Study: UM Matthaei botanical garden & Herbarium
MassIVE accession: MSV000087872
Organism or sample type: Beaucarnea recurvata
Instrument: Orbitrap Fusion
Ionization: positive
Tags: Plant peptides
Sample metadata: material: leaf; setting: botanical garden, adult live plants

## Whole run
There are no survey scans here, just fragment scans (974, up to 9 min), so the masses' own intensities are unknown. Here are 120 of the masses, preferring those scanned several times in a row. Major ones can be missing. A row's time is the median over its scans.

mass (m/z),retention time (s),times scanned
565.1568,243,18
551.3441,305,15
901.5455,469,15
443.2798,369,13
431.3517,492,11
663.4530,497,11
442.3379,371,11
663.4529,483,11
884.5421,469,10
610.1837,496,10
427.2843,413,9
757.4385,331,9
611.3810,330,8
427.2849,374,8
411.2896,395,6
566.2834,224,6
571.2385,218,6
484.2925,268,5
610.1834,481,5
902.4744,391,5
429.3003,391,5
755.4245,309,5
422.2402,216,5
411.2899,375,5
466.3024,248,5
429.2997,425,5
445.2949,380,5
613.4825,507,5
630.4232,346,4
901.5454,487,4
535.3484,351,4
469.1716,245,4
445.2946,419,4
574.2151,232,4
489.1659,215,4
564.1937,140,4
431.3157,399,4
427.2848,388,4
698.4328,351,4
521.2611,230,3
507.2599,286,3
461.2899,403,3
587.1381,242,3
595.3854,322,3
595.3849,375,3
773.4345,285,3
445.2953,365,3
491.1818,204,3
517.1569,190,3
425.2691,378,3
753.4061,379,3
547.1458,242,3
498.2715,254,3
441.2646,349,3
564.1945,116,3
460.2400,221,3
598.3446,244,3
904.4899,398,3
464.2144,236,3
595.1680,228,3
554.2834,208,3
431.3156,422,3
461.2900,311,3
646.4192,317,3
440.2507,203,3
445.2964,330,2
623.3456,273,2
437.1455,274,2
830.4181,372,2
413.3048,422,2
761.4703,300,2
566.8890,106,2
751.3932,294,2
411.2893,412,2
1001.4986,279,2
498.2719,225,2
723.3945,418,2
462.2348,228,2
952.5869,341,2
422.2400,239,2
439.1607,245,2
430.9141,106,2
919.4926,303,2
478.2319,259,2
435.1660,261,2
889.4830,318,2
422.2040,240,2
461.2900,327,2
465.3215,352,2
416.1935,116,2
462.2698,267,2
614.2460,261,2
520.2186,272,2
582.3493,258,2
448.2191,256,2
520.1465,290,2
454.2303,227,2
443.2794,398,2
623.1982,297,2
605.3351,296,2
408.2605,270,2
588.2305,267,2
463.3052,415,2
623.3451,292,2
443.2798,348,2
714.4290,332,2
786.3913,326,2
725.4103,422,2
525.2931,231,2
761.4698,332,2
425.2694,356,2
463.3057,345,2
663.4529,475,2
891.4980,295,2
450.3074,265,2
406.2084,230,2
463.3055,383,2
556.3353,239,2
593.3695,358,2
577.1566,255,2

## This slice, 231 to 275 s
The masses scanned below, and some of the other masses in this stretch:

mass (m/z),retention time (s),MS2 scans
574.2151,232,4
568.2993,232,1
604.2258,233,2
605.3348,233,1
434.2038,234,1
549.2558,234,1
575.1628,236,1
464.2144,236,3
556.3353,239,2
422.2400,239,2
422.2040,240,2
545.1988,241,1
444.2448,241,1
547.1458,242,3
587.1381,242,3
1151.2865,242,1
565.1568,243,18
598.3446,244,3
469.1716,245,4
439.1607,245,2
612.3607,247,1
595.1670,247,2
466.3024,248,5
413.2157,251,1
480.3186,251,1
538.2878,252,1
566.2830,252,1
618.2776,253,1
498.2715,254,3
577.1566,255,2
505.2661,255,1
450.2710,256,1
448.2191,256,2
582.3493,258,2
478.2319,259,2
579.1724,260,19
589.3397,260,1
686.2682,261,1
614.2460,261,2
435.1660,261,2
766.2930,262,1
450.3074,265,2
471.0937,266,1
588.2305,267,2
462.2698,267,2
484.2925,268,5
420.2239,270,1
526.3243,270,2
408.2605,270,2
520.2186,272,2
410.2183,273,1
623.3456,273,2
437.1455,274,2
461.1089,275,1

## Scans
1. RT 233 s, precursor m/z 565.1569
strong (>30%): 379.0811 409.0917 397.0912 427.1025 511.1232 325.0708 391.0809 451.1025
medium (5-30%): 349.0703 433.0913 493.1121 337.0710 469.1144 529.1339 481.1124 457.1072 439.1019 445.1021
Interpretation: Ion formula C26H29O14+; adduct and structure open. Confidence 1.00. Likely class: Flavonoids.
Annotated peaks: 325.0708 = C18H13O6+; 337.0710 = C19H13O6+; 397.0912 = C21H17O8+; 427.1025 = C22H19O9+; 433.0913 = C24H17O8+; 439.1019 = C23H19O9+; 451.1025 = C24H19O9+; 469.1144 = C24H21O10+; 481.1124 = C25H21O10+; 493.1121 = C26H21O10+; 511.1232 = C26H23O11+; 529.1339 = C26H25O12+

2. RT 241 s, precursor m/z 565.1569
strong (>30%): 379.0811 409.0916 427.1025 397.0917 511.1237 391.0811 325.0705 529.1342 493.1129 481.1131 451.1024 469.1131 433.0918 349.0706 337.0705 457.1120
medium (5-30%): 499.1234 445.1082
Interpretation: Ion formula C26H29O14+; adduct and structure open. Confidence 1.00. Likely class: Flavonoids.
Annotated peaks: 325.0705 = C18H13O6+; 337.0705 = C19H13O6+; 397.0917 = C21H17O8+; 427.1025 = C22H19O9+; 433.0918 = C24H17O8+; 451.1024 = C24H19O9+; 457.1120 = C23H21O10+; 469.1131 = C24H21O10+; 481.1131 = C25H21O10+; 493.1129 = C26H21O10+; 499.1234 = C25H23O11+; 511.1237 = C26H23O11+; 529.1342 = C26H25O12+

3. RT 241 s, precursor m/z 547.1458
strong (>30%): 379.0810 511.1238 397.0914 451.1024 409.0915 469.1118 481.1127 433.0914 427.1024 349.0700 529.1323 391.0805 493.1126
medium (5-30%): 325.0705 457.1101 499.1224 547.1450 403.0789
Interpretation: [M+H-H2O]+ of C26H28O14; probably Isoschaftoside, O=c1cc(-c2ccc(O)cc2)oc2c(C3OC(CO)C(O)C(O)C3O)c(O)c(C3OCC(O)C(O)C3O)c(O)c12 or a near isomer. Confidence 0.85. Likely class: Flavonoids.
Annotated peaks: 325.0705 = C18H13O6+; 349.0700 = C20H13O6+; 379.0810 = C21H15O7+; 397.0914 = C21H17O8+; 409.0915 = C22H17O8+; 427.1024 = C22H19O9+; 433.0914 = C24H17O8+; 451.1024 = C24H19O9+; 469.1118 = C24H21O10+; 481.1127 = C25H21O10+; 493.1126 = C26H21O10+; 499.1224 = C25H23O11+; 511.1238 = C26H23O11+; 529.1323 = C26H25O12+; 547.1450 = C26H27O13+ precursor

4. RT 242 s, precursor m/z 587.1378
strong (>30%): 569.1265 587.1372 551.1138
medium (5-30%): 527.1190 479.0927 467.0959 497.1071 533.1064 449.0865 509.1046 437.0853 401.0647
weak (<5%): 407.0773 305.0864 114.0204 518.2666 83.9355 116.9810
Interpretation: [M+Na]+ of C26H28O14; best candidate, uncertain: Schaftoside, O=c1cc(-c2ccc(O)cc2)oc2c(C3OCC(O)C(O)C3O)c(O)c(C3OC(CO)C(O)C(O)C3O)c(O)c12. Confidence 0.61. Likely class: Flavonoids.
Possible structures for C26H28O14 [M+Na]+ (probability): Schaftoside, O=c1cc(-c2ccc(O)cc2)oc2c(C3OCC(O)C(O)C3O)c(O)c(C3OC(CO)C(O)C(O)C3O)c(O)c12 0.61; Isoschaftoside, O=c1cc(-c2ccc(O)cc2)oc2c(C3OC(CO)C(O)C(O)C3O)c(O)c(C3OCC(O)C(O)C3O)c(O)c12 0.11; COc1ccc(-c2cc(=O)c3c(O)c(C4OCC(O)C(O)C4O)c(O)c(C4OCC(O)C(O)C4O)c3o2)cc1O 0.03; other 0.25
Annotated peaks: 305.0864 = C12H17O9+; 401.0647 = C23H13O7+; 509.1046 = C24H22NaO11+; 569.1265 = C26H26NaO13+; 587.1372 = C26H28NaO14+ precursor

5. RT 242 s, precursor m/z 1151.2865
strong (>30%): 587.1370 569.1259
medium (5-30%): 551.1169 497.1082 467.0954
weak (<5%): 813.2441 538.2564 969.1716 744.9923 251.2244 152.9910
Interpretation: Appears at about the same time as scan 3, and the two masses fit one molecule, C26H28O14, as [M+H-H2O]+ there and [2M+Na]+ here. The ion is then C52H56NaO28+.

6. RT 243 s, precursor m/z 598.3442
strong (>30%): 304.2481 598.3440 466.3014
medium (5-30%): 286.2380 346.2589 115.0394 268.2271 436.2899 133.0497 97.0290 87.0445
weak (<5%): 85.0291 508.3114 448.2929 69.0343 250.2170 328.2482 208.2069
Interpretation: Ion formula probably C27H52NO13+. This ion alone may not settle the call. Confidence 0.66.
Annotated peaks: 69.0343 = C4H5O+; 85.0291 = C4H5O2+; 87.0445 = C4H7O2+; 97.0290 = C5H5O2+; 115.0394 = C5H7O3+; 133.0497 = C5H9O4+; 268.2271 = C16H30NO2+; 286.2380 = C16H32NO3+; 304.2481 = C16H34NO4+; 346.2589 = C18H36NO5+; 436.2899 = C21H42NO8+; 448.2929 = C22H42NO8+; 466.3014 = C22H44NO9+; 508.3114 = C24H46NO10+; 598.3440 = C27H52NO13+ precursor

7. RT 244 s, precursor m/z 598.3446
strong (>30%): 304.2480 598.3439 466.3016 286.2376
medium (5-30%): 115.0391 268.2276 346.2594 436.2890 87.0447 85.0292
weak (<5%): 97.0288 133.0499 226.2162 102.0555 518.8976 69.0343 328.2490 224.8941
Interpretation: Ion formula probably C27H52NO13+. This ion alone may not settle the call. Confidence 0.64.
Annotated peaks: 85.0292 = C4H5O2+; 87.0447 = C4H7O2+; 97.0288 = C5H5O2+; 115.0391 = C5H7O3+; 133.0499 = C5H9O4+; 268.2276 = C16H30NO2+; 286.2376 = C16H32NO3+; 304.2480 = C16H34NO4+; 346.2594 = C18H36NO5+; 436.2890 = C21H42NO8+; 466.3016 = C22H44NO9+; 598.3439 = C27H52NO13+ precursor

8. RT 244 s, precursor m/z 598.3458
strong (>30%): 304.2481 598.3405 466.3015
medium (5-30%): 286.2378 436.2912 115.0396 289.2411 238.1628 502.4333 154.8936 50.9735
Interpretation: Ion formula probably C27H52NO13+. This ion alone may not settle the call. Confidence 0.59.
Annotated peaks: 115.0396 = C5H7O3+; 286.2378 = C16H32NO3+; 304.2481 = C16H34NO4+; 436.2912 = C21H42NO8+; 466.3015 = C22H44NO9+; 598.3405 = C27H52NO13+ precursor

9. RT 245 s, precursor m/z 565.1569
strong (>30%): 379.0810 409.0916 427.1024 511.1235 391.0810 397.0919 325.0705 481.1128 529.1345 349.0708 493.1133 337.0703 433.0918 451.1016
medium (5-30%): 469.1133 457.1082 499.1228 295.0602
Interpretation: Comes out with scan 3, and together they fit one molecule, C26H28O14, as [M+H-H2O]+ there and [M+H]+ here. The ion is then C26H29O14+.
Annotated peaks: 295.0602 = C17H11O5+; 325.0705 = C18H13O6+; 337.0703 = C19H13O6+; 397.0919 = C21H17O8+; 427.1024 = C22H19O9+; 433.0918 = C24H17O8+; 451.1016 = C24H19O9+; 469.1133 = C24H21O10+; 481.1128 = C25H21O10+; 493.1133 = C26H21O10+; 499.1228 = C25H23O11+; 511.1235 = C26H23O11+; 529.1345 = C26H25O12+

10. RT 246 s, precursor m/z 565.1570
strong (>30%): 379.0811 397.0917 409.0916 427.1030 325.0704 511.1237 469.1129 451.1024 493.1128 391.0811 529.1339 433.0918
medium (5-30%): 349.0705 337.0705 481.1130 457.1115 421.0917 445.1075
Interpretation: Appears at about the same time as scan 3, and the two masses fit one molecule, C26H28O14, as [M+H-H2O]+ there and [M+H]+ here. That would make the ion C26H29O14+.
Annotated peaks: 325.0704 = C18H13O6+; 337.0705 = C19H13O6+; 397.0917 = C21H17O8+; 421.0917 = C23H17O8+; 427.1030 = C22H19O9+; 433.0918 = C24H17O8+; 451.1024 = C24H19O9+; 457.1115 = C23H21O10+; 469.1129 = C24H21O10+; 481.1130 = C25H21O10+; 493.1128 = C26H21O10+; 511.1237 = C26H23O11+; 529.1339 = C26H25O12+

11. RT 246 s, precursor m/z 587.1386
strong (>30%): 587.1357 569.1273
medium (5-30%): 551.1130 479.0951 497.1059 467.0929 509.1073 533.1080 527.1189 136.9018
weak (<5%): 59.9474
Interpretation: [M+Na]+ of C26H28O14; best candidate, uncertain: Schaftoside, O=c1cc(-c2ccc(O)cc2)oc2c(C3OCC(O)C(O)C3O)c(O)c(C3OC(CO)C(O)C(O)C3O)c(O)c12. Confidence 0.62. Likely class: Flavonoids.
Possible structures for C26H28O14 [M+Na]+ (probability): Schaftoside, O=c1cc(-c2ccc(O)cc2)oc2c(C3OCC(O)C(O)C3O)c(O)c(C3OC(CO)C(O)C(O)C3O)c(O)c12 0.62; Isoschaftoside, O=c1cc(-c2ccc(O)cc2)oc2c(C3OC(CO)C(O)C(O)C3O)c(O)c(C3OCC(O)C(O)C3O)c(O)c12 0.11; COc1ccc(-c2cc(=O)c3c(O)c(C4OCC(O)C(O)C4O)c(O)c(C4OCC(O)C(O)C4O)c3o2)cc1O 0.03; other 0.24
Annotated peaks: 467.0929 = C22H20NaO10+; 479.0951 = C23H20NaO10+; 569.1273 = C26H26NaO13+; 587.1357 = C26H28NaO14+ precursor

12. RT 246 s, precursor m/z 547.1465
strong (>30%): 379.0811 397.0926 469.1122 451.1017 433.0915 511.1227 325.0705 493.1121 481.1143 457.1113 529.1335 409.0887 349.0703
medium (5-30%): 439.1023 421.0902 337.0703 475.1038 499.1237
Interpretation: [M+H-H2O]+ of C26H28O14; probably Isoschaftoside, O=c1cc(-c2ccc(O)cc2)oc2c(C3OC(CO)C(O)C(O)C3O)c(O)c(C3OCC(O)C(O)C3O)c(O)c12 or a near isomer. Confidence 0.84. Likely class: Flavonoids.
Annotated peaks: 325.0705 = C18H13O6+; 337.0703 = C19H13O6+; 349.0703 = C20H13O6+; 379.0811 = C21H15O7+; 397.0926 = C21H17O8+; 421.0902 = C23H17O8+; 433.0915 = C24H17O8+; 439.1023 = C23H19O9+; 451.1017 = C24H19O9+; 457.1113 = C23H21O10+; 469.1122 = C24H21O10+; 475.1038 = C26H19O9+; 481.1143 = C25H21O10+; 493.1121 = C26H21O10+; 499.1237 = C25H23O11+; 511.1227 = C26H23O11+; 529.1335 = C26H25O12+

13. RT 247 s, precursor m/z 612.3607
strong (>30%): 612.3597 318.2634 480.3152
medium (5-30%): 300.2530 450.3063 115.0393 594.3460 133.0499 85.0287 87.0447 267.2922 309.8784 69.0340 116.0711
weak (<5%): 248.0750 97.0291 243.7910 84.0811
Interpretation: Ion formula probably C28H54NO13+. Confidence 0.83.
Annotated peaks: 69.0340 = C4H5O+; 84.0811 = C5H10N+; 85.0287 = C4H5O2+; 87.0447 = C4H7O2+; 97.0291 = C5H5O2+; 115.0393 = C5H7O3+; 116.0711 = C5H10NO2+; 133.0499 = C5H9O4+; 300.2530 = C17H34NO3+; 318.2634 = C17H36NO4+; 450.3063 = C22H44NO8+; 480.3152 = C23H46NO9+; 594.3460 = C28H52NO12+; 612.3597 = C28H54NO13+ precursor

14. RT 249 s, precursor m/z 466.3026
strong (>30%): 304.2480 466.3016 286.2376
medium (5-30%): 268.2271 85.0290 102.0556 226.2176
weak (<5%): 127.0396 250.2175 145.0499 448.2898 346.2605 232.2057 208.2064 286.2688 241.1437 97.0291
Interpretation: Likely formula C22H43NO9 ([M+H]+, ion C22H44NO9+). Confidence 0.98.
Annotated peaks: 85.0290 = C4H5O2+; 102.0556 = C4H8NO2+; 127.0396 = C6H7O3+; 226.2176 = C14H28NO+; 250.2175 = C16H28NO+; 268.2271 = C16H30NO2+; 286.2376 = C16H32NO3+; 304.2480 = C16H34NO4+; 466.3016 = C22H44NO9+ precursor

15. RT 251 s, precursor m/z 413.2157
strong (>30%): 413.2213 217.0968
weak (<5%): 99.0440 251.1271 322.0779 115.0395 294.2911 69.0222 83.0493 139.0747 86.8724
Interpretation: By mass alone: 115.0395 C5H7O3+, 83.0493 C5H7O+.

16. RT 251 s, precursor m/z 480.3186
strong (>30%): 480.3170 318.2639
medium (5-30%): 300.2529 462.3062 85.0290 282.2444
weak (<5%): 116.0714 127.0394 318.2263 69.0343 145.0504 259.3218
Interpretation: Likely formula C23H45NO9 ([M+H]+, ion C23H46NO9+). Confidence 0.88. Likely class: Fatty Acyls.
Annotated peaks: 85.0290 = C4H5O2+; 116.0714 = C5H10NO2+; 127.0394 = C6H7O3+; 282.2444 = C17H32NO2+; 300.2529 = C17H34NO3+; 318.2263 = C16H32NO5+; 318.2639 = C17H36NO4+; 462.3062 = C23H44NO8+; 480.3170 = C23H46NO9+ precursor

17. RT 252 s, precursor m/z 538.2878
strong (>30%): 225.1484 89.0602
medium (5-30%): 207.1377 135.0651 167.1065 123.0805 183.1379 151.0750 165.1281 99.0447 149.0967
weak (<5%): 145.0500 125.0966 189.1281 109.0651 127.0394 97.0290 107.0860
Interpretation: Ion formula probably C24H44NO12+. A better scan would help confirm this. Confidence 0.70.
Annotated peaks: 89.0602 = C4H9O2+; 99.0447 = C5H7O2+; 123.0805 = C8H11O+; 125.0966 = C8H13O+; 135.0651 = C5H11O4+; 145.0500 = C6H9O4+; 149.0967 = C10H13O+; 151.0750 = C9H11O2+; 165.1281 = C11H17O+; 167.1065 = C10H15O2+; 183.1379 = C11H19O2+; 189.1281 = C13H17O+; 207.1377 = C13H19O2+; 225.1484 = C13H21O3+

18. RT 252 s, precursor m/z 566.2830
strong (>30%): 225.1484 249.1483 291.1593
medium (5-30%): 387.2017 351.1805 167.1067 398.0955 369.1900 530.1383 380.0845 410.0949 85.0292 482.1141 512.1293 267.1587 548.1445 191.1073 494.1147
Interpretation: Likely formula C25H40O13 ([M+NH4]+, ion C25H44NO13+). A better scan would help confirm this. Confidence 0.71.
Annotated peaks: 85.0292 = C4H5O2+; 167.1067 = C10H15O2+; 191.1073 = C12H15O2+; 225.1484 = C13H21O3+; 249.1483 = C15H21O3+; 267.1587 = C15H23O4+; 291.1593 = C17H23O4+; 369.1900 = C19H29O7+; 380.0845 = C13H18NO12+; 387.2017 = C19H31O8+; 410.0949 = C14H20NO13+

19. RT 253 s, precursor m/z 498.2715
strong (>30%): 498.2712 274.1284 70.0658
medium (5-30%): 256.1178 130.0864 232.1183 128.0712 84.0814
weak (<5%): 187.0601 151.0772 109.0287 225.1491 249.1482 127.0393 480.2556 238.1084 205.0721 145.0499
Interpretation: Ion formula probably C25H40NO9+. A better scan would help confirm this. Confidence 0.51.
Annotated peaks: 70.0658 = C4H8N+; 84.0814 = C5H10N+; 109.0287 = C6H5O2+; 127.0393 = C6H7O3+; 128.0712 = C6H10NO2+; 130.0864 = C6H12NO2+; 145.0499 = C6H9O4+; 187.0601 = C8H11O5+; 225.1491 = C13H21O3+; 232.1183 = C10H18NO5+; 238.1084 = C12H16NO4+; 249.1482 = C15H21O3+; 256.1178 = C12H18NO5+; 274.1284 = C12H20NO6+; 498.2712 = C25H40NO9+ precursor

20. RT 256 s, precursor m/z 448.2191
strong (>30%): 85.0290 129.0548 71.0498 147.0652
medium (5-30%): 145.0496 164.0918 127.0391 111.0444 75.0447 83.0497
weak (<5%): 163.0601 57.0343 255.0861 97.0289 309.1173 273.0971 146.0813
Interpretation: Tentatively CC1OC(OC2C(O)C(CO)OC(OCCc3ccccc3)C2O)C(O)C(O)C1O or a related isomer (C20H30O10, [M+NH4]+). Confidence 0.52. Likely class: Organooxygen compounds.
Annotated peaks: 57.0343 = C3H5O+; 71.0498 = C4H7O+; 75.0447 = C3H7O2+; 83.0497 = C5H7O+; 85.0290 = C4H5O2+; 111.0444 = C6H7O2+; 127.0391 = C6H7O3+; 129.0548 = C6H9O3+; 145.0496 = C6H9O4+; 147.0652 = C6H11O4+; 163.0601 = C6H11O5+; 164.0918 = C6H14NO4+

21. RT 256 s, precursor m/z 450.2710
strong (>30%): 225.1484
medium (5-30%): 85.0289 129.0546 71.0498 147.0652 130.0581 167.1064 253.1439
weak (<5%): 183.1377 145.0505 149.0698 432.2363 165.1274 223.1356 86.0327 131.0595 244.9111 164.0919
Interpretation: Likely formula C21H36O9 ([M+NH4]+, ion C21H40NO9+). A better scan would help confirm this. Confidence 0.84.
Possible structures for C21H36O9 [M+NH4]+ (probability): Glucosyl (2E,6E,10x)-10,11-dihydroxy-2,6-farnesadienoate, CC(=CC(=O)OC1OC(CO)C(O)C(O)C1O)CCC=C(C)CCC(O)C(C)(C)O 0.26; other 0.74
Annotated peaks: 71.0498 = C4H7O+; 85.0289 = C4H5O2+; 129.0546 = C6H9O3+; 147.0652 = C6H11O4+; 167.1064 = C10H15O2+; 183.1377 = C11H19O2+; 225.1484 = C13H21O3+

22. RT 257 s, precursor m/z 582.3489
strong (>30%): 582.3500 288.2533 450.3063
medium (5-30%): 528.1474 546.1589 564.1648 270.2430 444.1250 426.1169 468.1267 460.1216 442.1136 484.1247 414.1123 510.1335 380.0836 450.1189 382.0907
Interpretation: Precursor loses C5H8O4 to 450.3063.

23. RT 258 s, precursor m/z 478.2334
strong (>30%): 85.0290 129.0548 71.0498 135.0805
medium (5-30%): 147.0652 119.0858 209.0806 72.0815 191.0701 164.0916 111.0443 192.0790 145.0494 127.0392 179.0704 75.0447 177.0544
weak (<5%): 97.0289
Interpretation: By mass alone: 129.0548 C6H9O3+, 127.0392 C6H7O3+, 119.0858 C9H11+, 111.0443 C6H7O2+, 85.0290 C4H5O2+, 75.0447 C3H7O2+, 72.0815 C4H10N+, 71.0498 C4H7O+. Ranked ion formulas (unconfirmed): C27H32N3O5+, score 0.18.

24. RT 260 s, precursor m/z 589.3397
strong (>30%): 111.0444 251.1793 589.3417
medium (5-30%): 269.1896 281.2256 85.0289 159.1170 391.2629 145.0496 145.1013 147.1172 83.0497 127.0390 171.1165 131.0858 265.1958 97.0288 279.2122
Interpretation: Ranked ion formulas (unconfirmed): C33H49O9+, score 0.61; C32H50N2O6P+, score 0.09. If right, neutral C33H48O9, [M+H]+. If C33H49O9+: assigned ions: 391.2629 C27H35O2+, 281.2256 C21H29+, 279.2122 C21H27+, 269.1896 C19H25O+, 265.1958 C20H25+, 251.1793 C19H23+, 171.1165 C13H15+, 159.1170 C12H15+, 147.1172 C11H15+, 145.1013 C11H13+, 145.0496 C6H9O4+, 131.0858 C10H11+, 127.0390 C6H7O3+, 111.0444 C6H7O2+, 97.0288 C5H5O2+, 85.0289 C4H5O2+, 83.0497 C5H7O+.

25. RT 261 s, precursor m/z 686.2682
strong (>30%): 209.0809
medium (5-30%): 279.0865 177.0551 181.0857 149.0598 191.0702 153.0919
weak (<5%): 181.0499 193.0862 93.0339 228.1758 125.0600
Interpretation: Ion formula probably C31H44NO16+. A better scan would help confirm this. Confidence 0.57.
Annotated peaks: 149.0598 = C9H9O2+; 153.0919 = C9H13O2+; 177.0551 = C10H9O3+; 181.0857 = C10H13O3+; 191.0702 = C11H11O3+; 209.0809 = C11H13O4+; 279.0865 = C14H15O6+

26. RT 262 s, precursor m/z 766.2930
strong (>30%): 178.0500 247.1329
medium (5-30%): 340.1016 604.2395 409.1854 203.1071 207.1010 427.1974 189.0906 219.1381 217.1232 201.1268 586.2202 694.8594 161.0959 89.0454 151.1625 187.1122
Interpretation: Ion formula C36H48NO17+; adduct and structure open. A better scan would help confirm this. Confidence 0.91.
Annotated peaks: 161.0959 = C11H13O+; 178.0500 = C9H8NO3+; 187.1122 = C13H15O+; 189.0906 = C12H13O2+; 201.1268 = C14H17O+; 203.1071 = C13H15O2+; 207.1010 = C12H15O3+; 217.1232 = C14H17O2+; 219.1381 = C14H19O2+; 247.1329 = C15H19O3+; 340.1016 = C15H18NO8+; 409.1854 = C21H29O8+; 427.1974 = C21H31O9+; 604.2395 = C30H38NO12+

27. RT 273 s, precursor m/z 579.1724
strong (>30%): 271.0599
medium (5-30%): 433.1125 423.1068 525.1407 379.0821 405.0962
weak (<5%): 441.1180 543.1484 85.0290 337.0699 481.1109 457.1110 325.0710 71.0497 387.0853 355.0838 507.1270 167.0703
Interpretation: Tentatively Rhoifolin, CC1OC(OC2C(Oc3cc(O)c4c(=O)cc(-c5ccc(O)cc5)oc4c3)OC(CO)C(O)C2O)C(O)C(O)C1O or a related isomer (C27H30O14, [M+H]+). Confidence 0.62. Likely class: Flavonoids.
Annotated peaks: 271.0599 = C15H11O5+; 433.1125 = C21H21O10+; 441.1180 = C23H21O9+; 525.1407 = C27H25O11+; 543.1484 = C27H27O12+

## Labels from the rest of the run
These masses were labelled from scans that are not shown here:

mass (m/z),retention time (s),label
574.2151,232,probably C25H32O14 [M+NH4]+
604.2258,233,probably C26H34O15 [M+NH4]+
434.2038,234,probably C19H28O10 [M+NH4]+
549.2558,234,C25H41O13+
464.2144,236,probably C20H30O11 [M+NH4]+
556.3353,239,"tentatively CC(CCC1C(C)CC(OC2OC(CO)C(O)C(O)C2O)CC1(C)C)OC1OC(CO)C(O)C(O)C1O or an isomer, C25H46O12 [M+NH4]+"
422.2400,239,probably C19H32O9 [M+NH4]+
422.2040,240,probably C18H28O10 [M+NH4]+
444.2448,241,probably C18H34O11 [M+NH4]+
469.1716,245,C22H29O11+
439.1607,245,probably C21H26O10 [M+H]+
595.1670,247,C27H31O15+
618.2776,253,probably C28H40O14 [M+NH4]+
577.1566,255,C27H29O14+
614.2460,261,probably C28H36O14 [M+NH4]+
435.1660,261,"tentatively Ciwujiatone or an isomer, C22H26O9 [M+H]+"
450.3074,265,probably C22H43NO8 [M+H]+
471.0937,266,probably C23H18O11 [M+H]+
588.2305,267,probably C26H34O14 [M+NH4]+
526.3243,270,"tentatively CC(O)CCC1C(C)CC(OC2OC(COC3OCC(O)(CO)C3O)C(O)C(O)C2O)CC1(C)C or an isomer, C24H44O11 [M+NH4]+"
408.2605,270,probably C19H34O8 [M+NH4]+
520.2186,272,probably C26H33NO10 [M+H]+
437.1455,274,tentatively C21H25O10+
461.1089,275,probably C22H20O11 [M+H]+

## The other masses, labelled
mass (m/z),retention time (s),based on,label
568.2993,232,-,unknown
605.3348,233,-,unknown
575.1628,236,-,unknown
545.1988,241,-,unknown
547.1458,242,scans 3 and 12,"likely Isoschaftoside or an isomer, C26H28O14 [M+H-H2O]+"
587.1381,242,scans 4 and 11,"tentatively Schaftoside, C26H28O14 [M+Na]+"
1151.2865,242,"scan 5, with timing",probably [2M+Na]+ of the molecule that gives 547.1458 (likely Isoschaftoside or an isomer)
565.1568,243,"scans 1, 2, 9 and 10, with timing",probably [M+H]+ of the molecule that gives 547.1458 (likely Isoschaftoside or an isomer)
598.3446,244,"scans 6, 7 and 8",tentatively C27H52NO13+
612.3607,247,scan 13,tentatively C28H54NO13+
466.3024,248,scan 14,probably C22H43NO9 [M+H]+
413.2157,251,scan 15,unknown
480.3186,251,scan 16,probably C23H45NO9 [M+H]+
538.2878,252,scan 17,tentatively C24H44NO12+
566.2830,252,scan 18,probably C25H40O13 [M+NH4]+
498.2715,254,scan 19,tentatively C25H40NO9+
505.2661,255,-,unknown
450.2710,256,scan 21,probably C21H36O9 [M+NH4]+
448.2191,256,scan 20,"tentatively CC1OC(OC2C(O)C(CO)OC(OCCc3ccccc3)C2O)C(O)C(O)C1O or an isomer, C20H30O10 [M+NH4]+"
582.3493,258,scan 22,unknown
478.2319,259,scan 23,unknown
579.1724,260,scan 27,"tentatively Rhoifolin or an isomer, C27H30O14 [M+H]+"
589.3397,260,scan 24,unknown
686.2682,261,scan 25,tentatively C31H44NO16+
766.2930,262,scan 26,probably C36H48NO17+
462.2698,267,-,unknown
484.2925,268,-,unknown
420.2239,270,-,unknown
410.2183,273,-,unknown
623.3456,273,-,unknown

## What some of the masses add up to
- At 242 s, 3 masses probably come from one molecule, likely Isoschaftoside or an isomer (C26H28O14): 547.1458 [M+H-H2O]+, 565.1568 [M+H]+ and 1151.2865 [2M+Na]+.